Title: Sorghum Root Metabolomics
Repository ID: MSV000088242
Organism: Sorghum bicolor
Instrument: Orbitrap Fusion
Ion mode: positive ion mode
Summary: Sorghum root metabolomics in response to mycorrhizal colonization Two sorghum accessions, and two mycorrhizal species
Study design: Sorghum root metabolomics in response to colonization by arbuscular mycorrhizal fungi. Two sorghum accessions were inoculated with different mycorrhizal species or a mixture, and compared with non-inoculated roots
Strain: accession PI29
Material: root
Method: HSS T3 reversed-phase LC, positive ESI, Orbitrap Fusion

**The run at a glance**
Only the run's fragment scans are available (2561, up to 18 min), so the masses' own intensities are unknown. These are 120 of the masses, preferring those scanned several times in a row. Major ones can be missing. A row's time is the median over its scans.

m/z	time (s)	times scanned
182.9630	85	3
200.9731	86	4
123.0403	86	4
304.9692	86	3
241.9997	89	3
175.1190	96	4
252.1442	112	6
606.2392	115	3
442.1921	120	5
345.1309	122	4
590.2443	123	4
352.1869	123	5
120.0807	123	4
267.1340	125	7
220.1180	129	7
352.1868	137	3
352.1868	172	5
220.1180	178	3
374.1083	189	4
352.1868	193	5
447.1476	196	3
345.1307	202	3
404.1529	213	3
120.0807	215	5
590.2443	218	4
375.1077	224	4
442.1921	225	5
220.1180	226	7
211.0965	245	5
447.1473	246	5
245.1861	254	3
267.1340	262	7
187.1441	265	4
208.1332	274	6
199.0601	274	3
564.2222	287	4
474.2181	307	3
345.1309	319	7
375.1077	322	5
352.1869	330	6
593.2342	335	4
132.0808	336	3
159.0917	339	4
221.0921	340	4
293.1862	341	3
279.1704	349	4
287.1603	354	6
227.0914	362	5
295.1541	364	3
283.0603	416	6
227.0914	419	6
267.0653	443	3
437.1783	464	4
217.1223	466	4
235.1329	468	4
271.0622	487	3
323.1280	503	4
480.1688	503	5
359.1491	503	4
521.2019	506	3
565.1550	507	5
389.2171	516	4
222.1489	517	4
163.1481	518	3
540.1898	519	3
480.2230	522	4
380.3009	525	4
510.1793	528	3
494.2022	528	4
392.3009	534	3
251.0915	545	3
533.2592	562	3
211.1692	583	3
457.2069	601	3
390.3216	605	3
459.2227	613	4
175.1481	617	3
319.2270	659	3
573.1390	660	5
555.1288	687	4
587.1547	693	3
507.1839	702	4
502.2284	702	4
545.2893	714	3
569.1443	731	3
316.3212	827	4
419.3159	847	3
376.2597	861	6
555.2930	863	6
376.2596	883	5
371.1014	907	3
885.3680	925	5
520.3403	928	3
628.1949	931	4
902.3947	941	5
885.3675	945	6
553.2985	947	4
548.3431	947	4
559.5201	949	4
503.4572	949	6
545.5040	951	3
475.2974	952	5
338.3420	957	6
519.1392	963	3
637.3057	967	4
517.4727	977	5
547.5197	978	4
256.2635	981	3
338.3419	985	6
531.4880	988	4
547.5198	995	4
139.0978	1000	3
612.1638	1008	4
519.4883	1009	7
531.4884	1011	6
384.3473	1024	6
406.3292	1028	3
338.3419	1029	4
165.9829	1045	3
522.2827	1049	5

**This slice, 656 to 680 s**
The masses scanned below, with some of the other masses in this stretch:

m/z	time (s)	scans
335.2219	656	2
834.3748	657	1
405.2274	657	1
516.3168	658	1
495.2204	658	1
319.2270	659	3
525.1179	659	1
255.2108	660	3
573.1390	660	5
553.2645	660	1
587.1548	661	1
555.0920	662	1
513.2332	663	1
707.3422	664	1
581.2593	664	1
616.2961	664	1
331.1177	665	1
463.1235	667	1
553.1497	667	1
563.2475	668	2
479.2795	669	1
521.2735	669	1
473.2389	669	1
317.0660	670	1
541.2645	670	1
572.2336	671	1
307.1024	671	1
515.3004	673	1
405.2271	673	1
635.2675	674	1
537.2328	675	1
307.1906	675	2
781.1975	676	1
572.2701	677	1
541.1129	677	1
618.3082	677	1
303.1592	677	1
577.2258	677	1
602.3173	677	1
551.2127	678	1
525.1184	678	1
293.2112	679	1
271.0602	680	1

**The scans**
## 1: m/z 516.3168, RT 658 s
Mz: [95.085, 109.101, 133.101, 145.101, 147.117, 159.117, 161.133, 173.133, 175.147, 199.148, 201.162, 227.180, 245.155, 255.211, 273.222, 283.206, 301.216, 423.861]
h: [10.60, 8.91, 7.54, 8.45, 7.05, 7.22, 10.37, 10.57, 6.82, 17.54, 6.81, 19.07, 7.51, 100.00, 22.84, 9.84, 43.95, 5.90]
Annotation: Ion C26H46NO9+, likely [M+NH4]+ of C26H42O9; structure open. Estimated probability 0.97.
Peak formulas, by exact mass: 95.085 = C7H11+ | 109.101 = C8H13+ | 133.101 = C10H13+ | 145.101 = C11H13+ | 147.117 = C11H15+ | 159.117 = C12H15+ | 161.133 = C12H17+ | 175.147 = C13H19+ | 199.148 = C15H19+ | 255.211 = C19H27+ | 283.206 = C20H27O+

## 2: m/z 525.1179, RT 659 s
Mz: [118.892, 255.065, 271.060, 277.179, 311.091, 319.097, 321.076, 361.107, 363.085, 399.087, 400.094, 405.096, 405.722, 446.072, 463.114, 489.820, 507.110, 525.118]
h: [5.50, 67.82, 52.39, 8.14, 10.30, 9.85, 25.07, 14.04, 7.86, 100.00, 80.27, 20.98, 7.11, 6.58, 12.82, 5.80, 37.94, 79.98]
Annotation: Best ion formula, uncertain: C30H21O9+. This ion alone may not settle the call.

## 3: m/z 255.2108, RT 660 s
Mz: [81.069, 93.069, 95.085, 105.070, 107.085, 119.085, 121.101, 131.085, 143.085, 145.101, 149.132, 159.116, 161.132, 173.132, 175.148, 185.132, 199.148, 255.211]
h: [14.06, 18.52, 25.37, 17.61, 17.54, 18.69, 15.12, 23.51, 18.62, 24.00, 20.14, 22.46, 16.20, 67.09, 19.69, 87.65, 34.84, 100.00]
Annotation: The ion is C19H27+. Estimated probability 1.00.
Peak formulas, by exact mass: 81.069 = C6H9+ | 93.069 = C7H9+ | 95.085 = C7H11+ | 105.070 = C8H9+ | 107.085 = C8H11+ | 119.085 = C9H11+ | 121.101 = C9H13+ | 131.085 = C10H11+ | 143.085 = C11H11+ | 145.101 = C11H13+ | 149.132 = C11H17+ | 159.116 = C12H15+ loss of C7H12 | 161.132 = C12H17+ loss of C7H10 | 173.132 = C13H17+ loss of C6H10 | 175.148 = C13H19+ loss of C6H8 | 185.132 = C14H17+ loss of C5H10 | 199.148 = C15H19+ loss of C4H8 | 255.211 = C19H27+ precursor

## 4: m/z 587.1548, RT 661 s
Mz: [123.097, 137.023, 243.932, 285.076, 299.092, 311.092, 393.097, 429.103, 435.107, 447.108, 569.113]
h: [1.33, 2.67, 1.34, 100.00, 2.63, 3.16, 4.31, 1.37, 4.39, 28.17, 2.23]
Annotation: Best ion formula, uncertain: C32H27O11+. Estimated probability 0.83.
Peak formulas, by exact mass: 285.076 = C16H13O5+ | 435.107 = C24H19O8+

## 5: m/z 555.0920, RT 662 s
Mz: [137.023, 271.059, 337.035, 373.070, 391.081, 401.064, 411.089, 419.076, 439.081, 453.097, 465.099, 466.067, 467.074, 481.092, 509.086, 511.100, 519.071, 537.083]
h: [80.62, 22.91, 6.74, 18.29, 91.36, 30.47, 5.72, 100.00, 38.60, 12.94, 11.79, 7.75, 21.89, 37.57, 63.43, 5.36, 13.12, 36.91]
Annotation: Ion C30H19O11+, likely [M+H]+ of C30H18O11; structure open. Estimated probability 0.91.
Peak formulas, by exact mass: 137.023 = C7H5O3+ | 271.059 = C15H11O5+ | 373.070 = C22H13O6+ | 391.081 = C22H15O7+ | 401.064 = C23H13O7+ | 419.076 = C23H15O8+ | 439.081 = C26H15O7+ | 467.074 = C27H15O8+ loss of C3H4O3 | 509.086 = C29H17O9+ loss of CH2O2 | 511.100 = C29H19O9+ loss of CO2

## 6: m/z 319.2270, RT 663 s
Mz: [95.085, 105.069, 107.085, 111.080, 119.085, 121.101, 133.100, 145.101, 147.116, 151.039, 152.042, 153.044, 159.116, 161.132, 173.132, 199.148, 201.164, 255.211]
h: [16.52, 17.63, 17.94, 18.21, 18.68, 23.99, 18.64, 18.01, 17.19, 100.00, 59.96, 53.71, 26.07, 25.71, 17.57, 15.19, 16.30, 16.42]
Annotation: The ion is C20H31O3+. Estimated probability 1.00.
Peak formulas, by exact mass: 95.085 = C7H11+ | 105.069 = C8H9+ | 107.085 = C8H11+ | 111.080 = C7H11O+ | 119.085 = C9H11+ | 121.101 = C9H13+ | 133.100 = C10H13+ | 145.101 = C11H13+ | 147.116 = C11H15+ | 151.039 = C8H7O3+ | 159.116 = C12H15+ | 161.132 = C12H17+ | 173.132 = C13H17+ | 199.148 = C15H19+ | 201.164 = C15H21+ | 255.211 = C19H27+ loss of CH2O2 + H2O

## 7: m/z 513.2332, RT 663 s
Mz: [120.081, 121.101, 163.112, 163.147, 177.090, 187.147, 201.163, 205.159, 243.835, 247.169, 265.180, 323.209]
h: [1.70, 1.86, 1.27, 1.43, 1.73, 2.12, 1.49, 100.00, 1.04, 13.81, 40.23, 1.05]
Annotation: Best ion formula, uncertain: C25H37O11+. Estimated probability 0.85.
Peak formulas, by exact mass: 205.159 = C14H21O+ | 247.169 = C16H23O2+ | 265.180 = C16H25O3+

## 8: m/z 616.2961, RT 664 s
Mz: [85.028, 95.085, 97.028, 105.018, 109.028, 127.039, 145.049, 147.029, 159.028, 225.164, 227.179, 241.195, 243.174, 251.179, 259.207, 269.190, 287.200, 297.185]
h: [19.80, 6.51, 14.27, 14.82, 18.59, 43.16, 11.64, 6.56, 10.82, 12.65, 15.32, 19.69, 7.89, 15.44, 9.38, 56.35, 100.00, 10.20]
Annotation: Best ion formula, uncertain: C29H46NO13+. Estimated probability 0.59.
Peak formulas, by exact mass: 85.028 = C4H5O2+ | 95.085 = C7H11+ | 97.028 = C5H5O2+ | 105.018 = C3H5O4+ | 109.028 = C6H5O2+ | 127.039 = C6H7O3+ | 145.049 = C6H9O4+ | 147.029 = C5H7O5+ | 159.028 = C6H7O5+ | 225.164 = C17H21+ | 227.179 = C17H23+ | 241.195 = C18H25+ | 243.174 = C17H23O+ | 251.179 = C19H23+ | 269.190 = C19H25O+ | 287.200 = C19H27O2+ | 297.185 = C20H25O2+

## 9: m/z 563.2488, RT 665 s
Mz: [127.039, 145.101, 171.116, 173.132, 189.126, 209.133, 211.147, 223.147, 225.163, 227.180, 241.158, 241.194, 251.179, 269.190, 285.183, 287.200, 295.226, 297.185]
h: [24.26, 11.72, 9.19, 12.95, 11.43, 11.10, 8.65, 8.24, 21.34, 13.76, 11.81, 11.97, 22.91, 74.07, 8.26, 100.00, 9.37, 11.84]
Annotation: Best ion formula, uncertain: C29H39O11+. Estimated probability 0.63.
Peak formulas, by exact mass: 127.039 = C6H7O3+ | 145.101 = C11H13+ | 171.116 = C13H15+ | 173.132 = C13H17+ | 189.126 = C13H17O+ | 209.133 = C16H17+ | 211.147 = C16H19+ | 223.147 = C17H19+ | 225.163 = C17H21+ | 241.158 = C17H21O+ | 241.194 = C18H25+ | 251.179 = C19H23+ | 269.190 = C19H25O+ | 285.183 = C19H25O2+ | 287.200 = C19H27O2+ | 295.226 = C18H31O3+

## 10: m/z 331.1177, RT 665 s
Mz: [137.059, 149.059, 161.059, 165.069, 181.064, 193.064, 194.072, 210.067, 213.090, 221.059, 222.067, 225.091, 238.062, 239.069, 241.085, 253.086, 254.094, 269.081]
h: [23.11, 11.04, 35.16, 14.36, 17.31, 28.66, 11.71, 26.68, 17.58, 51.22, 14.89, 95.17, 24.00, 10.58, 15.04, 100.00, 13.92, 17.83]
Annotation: Ion C18H19O6+, likely [M+H]+ of C18H18O6; structure open. Estimated probability 0.95.
Peak formulas, by exact mass: 137.059 = C8H9O2+ | 149.059 = C9H9O2+ | 161.059 = C10H9O2+ | 165.069 = C13H9+ | 181.064 = C13H9O+ | 193.064 = C14H9O+ | 194.072 = C14H10O+• | 210.067 = C14H10O2+• | 213.090 = C14H13O2+ | 221.059 = C15H9O2+ | 222.067 = C15H10O2+• | 225.091 = C15H13O2+ | 238.062 = C15H10O3+• | 239.069 = C15H11O3+ loss of C3H8O3 | 241.085 = C15H13O3+ loss of C3H6O3 | 253.086 = C16H13O3+ loss of C2H6O3 | 254.094 = C16H14O3+• | 269.081 = C16H13O4+ loss of C2H6O2
Chance of each structure for C18H18O6 [M+H]+: Ficusal, COc1cc(C2Oc3c(OC)cc(C=O)cc3C2CO)ccc1O 0.34 | COc1cc(O)cc(C2Oc3c(OC)cc(C=O)cc3C2CO)c1 0.05 | 3,4-bis(4-hydroxy-3-methoxyphenyl)oxolan-2-one, COc1cc(C2COC(=O)C2c2ccc(O)c(OC)c2)ccc1O 0.05 | other 0.56

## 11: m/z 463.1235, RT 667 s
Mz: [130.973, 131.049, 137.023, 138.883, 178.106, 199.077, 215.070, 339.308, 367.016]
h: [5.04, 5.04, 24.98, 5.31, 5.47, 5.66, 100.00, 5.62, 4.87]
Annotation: The ion is C22H23O11+. Estimated probability 0.95.
Peak formulas, by exact mass: 131.049 = C9H7O+ | 137.023 = C7H5O3+ | 215.070 = C13H11O3+

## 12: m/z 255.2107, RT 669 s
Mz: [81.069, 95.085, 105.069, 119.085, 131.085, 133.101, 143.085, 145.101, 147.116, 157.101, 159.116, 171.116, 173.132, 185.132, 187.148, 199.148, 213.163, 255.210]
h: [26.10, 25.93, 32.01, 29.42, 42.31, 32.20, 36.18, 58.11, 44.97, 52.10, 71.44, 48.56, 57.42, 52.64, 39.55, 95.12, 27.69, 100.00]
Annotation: The ion is C19H27+. Estimated probability 1.00.
Peak formulas, by exact mass: 81.069 = C6H9+ | 95.085 = C7H11+ | 105.069 = C8H9+ | 119.085 = C9H11+ | 131.085 = C10H11+ | 133.101 = C10H13+ | 143.085 = C11H11+ | 145.101 = C11H13+ | 147.116 = C11H15+ | 157.101 = C12H13+ loss of C7H14 | 159.116 = C12H15+ loss of C7H12 | 171.116 = C13H15+ loss of C6H12 | 173.132 = C13H17+ loss of C6H10 | 185.132 = C14H17+ loss of C5H10 | 187.148 = C14H19+ loss of C5H8 | 199.148 = C15H19+ loss of C4H8 | 213.163 = C16H21+ loss of C3H6 | 255.210 = C19H27+ precursor

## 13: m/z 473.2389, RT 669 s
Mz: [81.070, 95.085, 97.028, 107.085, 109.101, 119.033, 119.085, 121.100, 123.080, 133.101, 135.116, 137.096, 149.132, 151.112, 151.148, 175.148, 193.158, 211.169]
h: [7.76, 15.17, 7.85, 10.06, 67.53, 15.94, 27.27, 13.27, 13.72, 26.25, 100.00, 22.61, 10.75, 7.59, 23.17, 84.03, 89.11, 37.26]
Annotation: The ion is C23H37O10+. Estimated probability 0.99. Likely class: Fatty Acyls.
Peak formulas, by exact mass: 81.070 = C6H9+ | 95.085 = C7H11+ | 97.028 = C5H5O2+ | 107.085 = C8H11+ | 109.101 = C8H13+ | 119.033 = C4H7O4+ | 119.085 = C9H11+ | 121.100 = C9H13+ | 123.080 = C8H11O+ | 133.101 = C10H13+ | 135.116 = C10H15+ | 137.096 = C9H13O+ | 149.132 = C11H17+ | 151.112 = C10H15O+ | 151.148 = C11H19+ | 175.148 = C13H19+ | 193.158 = C13H21O+ | 211.169 = C13H23O2+

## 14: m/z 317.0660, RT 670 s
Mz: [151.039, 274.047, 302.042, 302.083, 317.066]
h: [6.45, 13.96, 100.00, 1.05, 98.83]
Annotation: The ion is C16H13O7+. Estimated probability 1.00. Likely class: Flavonoids.
Peak formulas, by exact mass: 151.039 = C8H7O3+ | 274.047 = C14H10O6+• | 302.042 = C15H10O7+• | 317.066 = C16H13O7+ precursor

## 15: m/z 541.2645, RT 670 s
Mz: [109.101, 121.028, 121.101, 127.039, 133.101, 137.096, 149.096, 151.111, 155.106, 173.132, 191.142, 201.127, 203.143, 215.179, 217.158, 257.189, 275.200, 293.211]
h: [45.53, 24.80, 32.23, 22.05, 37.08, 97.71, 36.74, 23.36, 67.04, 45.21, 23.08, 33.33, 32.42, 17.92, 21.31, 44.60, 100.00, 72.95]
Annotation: The ion is C27H41O11+. Estimated probability 0.97.
Peak formulas, by exact mass: 109.101 = C8H13+ | 121.028 = C7H5O2+ | 121.101 = C9H13+ | 127.039 = C6H7O3+ | 133.101 = C10H13+ | 137.096 = C9H13O+ | 149.096 = C10H13O+ | 151.111 = C10H15O+ | 155.106 = C9H15O2+ | 173.132 = C13H17+ | 191.142 = C13H19O+ | 201.127 = C14H17O+ | 203.143 = C14H19O+ | 215.179 = C16H23+ | 217.158 = C15H21O+ | 257.189 = C18H25O+ | 275.200 = C18H27O2+ | 293.211 = C18H29O3+

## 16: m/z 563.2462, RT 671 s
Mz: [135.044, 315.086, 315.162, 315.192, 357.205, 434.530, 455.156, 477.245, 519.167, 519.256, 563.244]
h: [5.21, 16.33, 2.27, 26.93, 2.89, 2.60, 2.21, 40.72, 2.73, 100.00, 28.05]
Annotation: Ion C27H40NaO11+, likely [M+Na]+ of C27H40O11; structure open. Estimated probability 0.92.
Peak formulas, by exact mass: 135.044 = C8H7O2+ | 315.192 = C18H28NaO3+ | 477.245 = C24H38NaO8+ loss of C3H2O3 | 519.256 = C26H40NaO9+ loss of CO2 | 563.244 = C27H40NaO11+ precursor

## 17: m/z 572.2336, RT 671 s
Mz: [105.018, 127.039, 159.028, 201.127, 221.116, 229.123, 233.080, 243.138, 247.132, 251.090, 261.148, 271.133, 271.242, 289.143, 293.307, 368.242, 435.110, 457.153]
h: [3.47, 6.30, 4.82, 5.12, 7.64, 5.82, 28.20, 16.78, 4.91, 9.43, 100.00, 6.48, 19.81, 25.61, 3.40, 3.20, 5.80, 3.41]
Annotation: Ion C26H38NO13+, likely [M+NH4]+ of C26H34O13; structure open. Estimated probability 0.82.
Peak formulas, by exact mass: 127.039 = C6H7O3+ | 159.028 = C6H7O5+ | 201.127 = C14H17O+ | 221.116 = C13H17O3+ | 233.080 = C13H13O4+ | 243.138 = C16H19O2+ | 247.132 = C15H19O3+ | 251.090 = C13H15O5+ | 261.148 = C16H21O3+

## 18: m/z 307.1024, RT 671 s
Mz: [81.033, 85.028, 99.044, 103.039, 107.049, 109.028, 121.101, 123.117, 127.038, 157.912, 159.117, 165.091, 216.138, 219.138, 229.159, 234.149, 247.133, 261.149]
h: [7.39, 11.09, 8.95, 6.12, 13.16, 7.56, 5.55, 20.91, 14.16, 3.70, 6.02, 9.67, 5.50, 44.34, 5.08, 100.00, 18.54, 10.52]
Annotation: Best ion formula, uncertain: C12H19O9+. The call may need more than this one scan. Some main peaks are unassigned, so the spectrum may be mixed.

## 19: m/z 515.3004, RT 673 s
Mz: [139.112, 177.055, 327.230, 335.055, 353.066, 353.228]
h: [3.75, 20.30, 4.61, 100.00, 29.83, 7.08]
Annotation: Best ion formula, uncertain: C30H43O7+. A better scan would help confirm this. Some main peaks are unassigned, so the spectrum may be mixed.

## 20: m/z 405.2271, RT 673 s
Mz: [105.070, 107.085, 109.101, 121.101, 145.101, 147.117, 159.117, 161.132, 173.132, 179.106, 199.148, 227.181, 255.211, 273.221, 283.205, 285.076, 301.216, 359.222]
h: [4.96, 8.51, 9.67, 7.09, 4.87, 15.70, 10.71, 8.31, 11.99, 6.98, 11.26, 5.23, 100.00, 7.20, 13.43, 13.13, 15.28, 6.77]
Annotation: The ion is C23H33O6+. Estimated probability 0.99. Likely class: Prenol lipids.
Peak formulas, by exact mass: 105.070 = C8H9+ | 107.085 = C8H11+ | 109.101 = C8H13+ | 121.101 = C9H13+ | 145.101 = C11H13+ | 147.117 = C11H15+ | 159.117 = C12H15+ | 161.132 = C12H17+ | 173.132 = C13H17+ | 179.106 = C11H15O2+ | 199.148 = C15H19+ | 255.211 = C19H27+ | 273.221 = C19H29O+ | 283.205 = C20H27O+

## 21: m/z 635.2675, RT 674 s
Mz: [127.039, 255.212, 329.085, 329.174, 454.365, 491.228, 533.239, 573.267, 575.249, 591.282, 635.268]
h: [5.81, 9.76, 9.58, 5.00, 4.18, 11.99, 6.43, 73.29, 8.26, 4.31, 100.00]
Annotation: The ion is C30H44NaO13+. A better scan would help confirm this.

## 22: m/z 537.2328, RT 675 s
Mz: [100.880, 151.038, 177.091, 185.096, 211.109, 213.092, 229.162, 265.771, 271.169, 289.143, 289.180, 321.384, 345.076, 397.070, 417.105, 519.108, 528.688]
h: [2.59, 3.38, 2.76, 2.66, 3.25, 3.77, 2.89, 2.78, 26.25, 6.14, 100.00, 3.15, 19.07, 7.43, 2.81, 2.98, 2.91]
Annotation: Best ion formula, uncertain: C27H37O11+. Estimated probability 0.73.
Peak formulas, by exact mass: 271.169 = C18H23O2+ | 289.143 = C17H21O4+ | 289.180 = C18H25O3+

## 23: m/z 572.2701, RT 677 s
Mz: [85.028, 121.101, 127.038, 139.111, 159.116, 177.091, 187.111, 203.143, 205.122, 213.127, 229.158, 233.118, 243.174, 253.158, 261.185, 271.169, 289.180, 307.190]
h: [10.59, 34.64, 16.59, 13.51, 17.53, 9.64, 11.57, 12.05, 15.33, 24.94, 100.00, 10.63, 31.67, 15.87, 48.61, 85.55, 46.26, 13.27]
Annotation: Ion C27H42NO12+, likely [M+NH4]+ of C27H38O12; structure open. Estimated probability 0.99.
Peak formulas, by exact mass: 85.028 = C4H5O2+ | 121.101 = C9H13+ | 127.038 = C6H7O3+ | 139.111 = C9H15O+ | 159.116 = C12H15+ | 177.091 = C11H13O2+ | 187.111 = C13H15O+ | 203.143 = C14H19O+ | 205.122 = C13H17O2+ | 213.127 = C15H17O+ | 229.158 = C16H21O+ | 243.174 = C17H23O+ | 253.158 = C18H21O+ | 261.185 = C17H25O2+ | 271.169 = C18H23O2+ | 289.180 = C18H25O3+ | 307.190 = C18H27O4+

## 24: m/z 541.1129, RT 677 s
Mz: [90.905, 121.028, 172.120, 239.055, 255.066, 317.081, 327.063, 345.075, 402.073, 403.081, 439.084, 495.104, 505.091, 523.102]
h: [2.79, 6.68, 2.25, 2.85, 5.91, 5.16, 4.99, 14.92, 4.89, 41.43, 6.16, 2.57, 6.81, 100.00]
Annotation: Ion C30H21O10+, likely [M+H]+ of C30H20O10; structure open.

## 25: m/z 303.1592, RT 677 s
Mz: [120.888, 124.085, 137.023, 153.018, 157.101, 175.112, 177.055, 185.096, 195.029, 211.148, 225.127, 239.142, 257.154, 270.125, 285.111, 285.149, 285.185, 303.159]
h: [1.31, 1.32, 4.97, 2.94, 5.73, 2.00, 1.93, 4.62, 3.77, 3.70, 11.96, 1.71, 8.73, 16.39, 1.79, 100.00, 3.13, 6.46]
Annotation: The ion is C18H23O4+.

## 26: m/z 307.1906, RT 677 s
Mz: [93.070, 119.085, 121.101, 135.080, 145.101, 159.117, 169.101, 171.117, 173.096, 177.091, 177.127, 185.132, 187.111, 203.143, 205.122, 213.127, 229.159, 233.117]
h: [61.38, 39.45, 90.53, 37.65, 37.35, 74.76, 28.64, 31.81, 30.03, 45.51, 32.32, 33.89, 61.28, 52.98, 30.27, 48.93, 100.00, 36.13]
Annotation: The ion is C18H27O4+. Estimated probability 1.00.
Peak formulas, by exact mass: 93.070 = C7H9+ | 119.085 = C9H11+ | 121.101 = C9H13+ | 135.080 = C9H11O+ | 145.101 = C11H13+ | 159.117 = C12H15+ | 171.117 = C13H15+ | 173.096 = C12H13O+ | 177.091 = C11H13O2+ | 177.127 = C12H17O+ | 185.132 = C14H17+ | 187.111 = C13H15O+ | 203.143 = C14H19O+ | 205.122 = C13H17O2+ | 213.127 = C15H17O+ | 229.159 = C16H21O+ loss of C2H6O3 | 233.117 = C14H17O3+ loss of C4H10O

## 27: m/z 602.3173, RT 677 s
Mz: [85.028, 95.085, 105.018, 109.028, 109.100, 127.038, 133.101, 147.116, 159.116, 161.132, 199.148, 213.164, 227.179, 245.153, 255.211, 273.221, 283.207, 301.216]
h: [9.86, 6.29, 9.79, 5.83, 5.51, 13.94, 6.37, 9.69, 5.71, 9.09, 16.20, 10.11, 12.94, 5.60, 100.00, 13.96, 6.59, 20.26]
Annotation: Ion C29H48NO12+, likely [M+NH4]+ of C29H44O12; structure open. Estimated probability 0.98.
Peak formulas, by exact mass: 85.028 = C4H5O2+ | 95.085 = C7H11+ | 105.018 = C3H5O4+ | 109.028 = C6H5O2+ | 109.100 = C8H13+ | 127.038 = C6H7O3+ | 133.101 = C10H13+ | 147.116 = C11H15+ | 159.116 = C12H15+ | 161.132 = C12H17+ | 199.148 = C15H19+ | 213.164 = C16H21+ | 227.179 = C17H23+ | 245.153 = C16H21O2+ | 255.211 = C19H27+ | 273.221 = C19H29O+

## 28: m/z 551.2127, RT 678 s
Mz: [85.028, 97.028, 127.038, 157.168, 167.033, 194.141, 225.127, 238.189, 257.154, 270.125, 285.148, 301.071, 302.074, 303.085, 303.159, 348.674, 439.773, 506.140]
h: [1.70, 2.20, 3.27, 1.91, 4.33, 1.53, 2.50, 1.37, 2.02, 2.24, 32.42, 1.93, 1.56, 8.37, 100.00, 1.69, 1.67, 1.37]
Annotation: The ion is C27H35O12+. Estimated probability 0.96.
Peak formulas, by exact mass: 167.033 = C8H7O4+ | 285.148 = C18H21O3+ | 303.085 = C16H15O6+ | 303.159 = C18H23O4+

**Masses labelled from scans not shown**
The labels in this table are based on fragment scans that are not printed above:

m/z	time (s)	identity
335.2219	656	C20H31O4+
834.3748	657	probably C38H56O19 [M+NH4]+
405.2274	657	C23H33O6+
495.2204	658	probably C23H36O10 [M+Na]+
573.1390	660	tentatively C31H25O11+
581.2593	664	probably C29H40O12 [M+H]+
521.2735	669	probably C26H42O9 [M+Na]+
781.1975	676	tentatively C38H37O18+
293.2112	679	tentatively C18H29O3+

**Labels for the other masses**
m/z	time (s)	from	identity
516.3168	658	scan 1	probably C26H42O9 [M+NH4]+
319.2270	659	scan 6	C20H31O3+
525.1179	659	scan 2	tentatively C30H21O9+
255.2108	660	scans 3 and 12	C19H27+
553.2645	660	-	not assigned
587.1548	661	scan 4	tentatively C32H27O11+
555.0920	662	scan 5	probably C30H18O11 [M+H]+
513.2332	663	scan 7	tentatively C25H37O11+
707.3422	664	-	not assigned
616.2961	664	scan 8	tentatively C29H46NO13+
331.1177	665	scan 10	probably C18H18O6 [M+H]+
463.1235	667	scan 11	C22H23O11+
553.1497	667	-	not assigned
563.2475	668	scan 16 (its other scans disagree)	probably C27H40O11 [M+Na]+
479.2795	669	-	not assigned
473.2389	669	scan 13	C23H37O10+
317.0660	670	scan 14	C16H13O7+
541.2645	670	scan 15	C27H41O11+
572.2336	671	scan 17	probably C26H34O13 [M+NH4]+
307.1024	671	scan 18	tentatively C12H19O9+ (the spectrum may be mixed)
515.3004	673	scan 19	tentatively C30H43O7+ (the spectrum may be mixed)
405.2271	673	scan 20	C23H33O6+
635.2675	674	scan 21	probably C30H44NaO13+
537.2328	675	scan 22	tentatively C27H37O11+
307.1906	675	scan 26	C18H27O4+
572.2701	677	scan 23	probably C27H38O12 [M+NH4]+
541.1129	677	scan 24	probably C30H20O10 [M+H]+
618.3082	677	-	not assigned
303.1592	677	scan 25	probably C18H23O4+
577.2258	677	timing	probably [M+Na]+ of the molecule that gives 572.2701 (C27H38O12)
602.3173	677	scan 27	probably C29H44O12 [M+NH4]+
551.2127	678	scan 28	C27H35O12+
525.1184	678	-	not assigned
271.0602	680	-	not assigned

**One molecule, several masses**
- At 677 s, 2 masses probably come from one molecule, C27H38O12: 572.2701 [M+NH4]+ and 577.2258 [M+Na]+.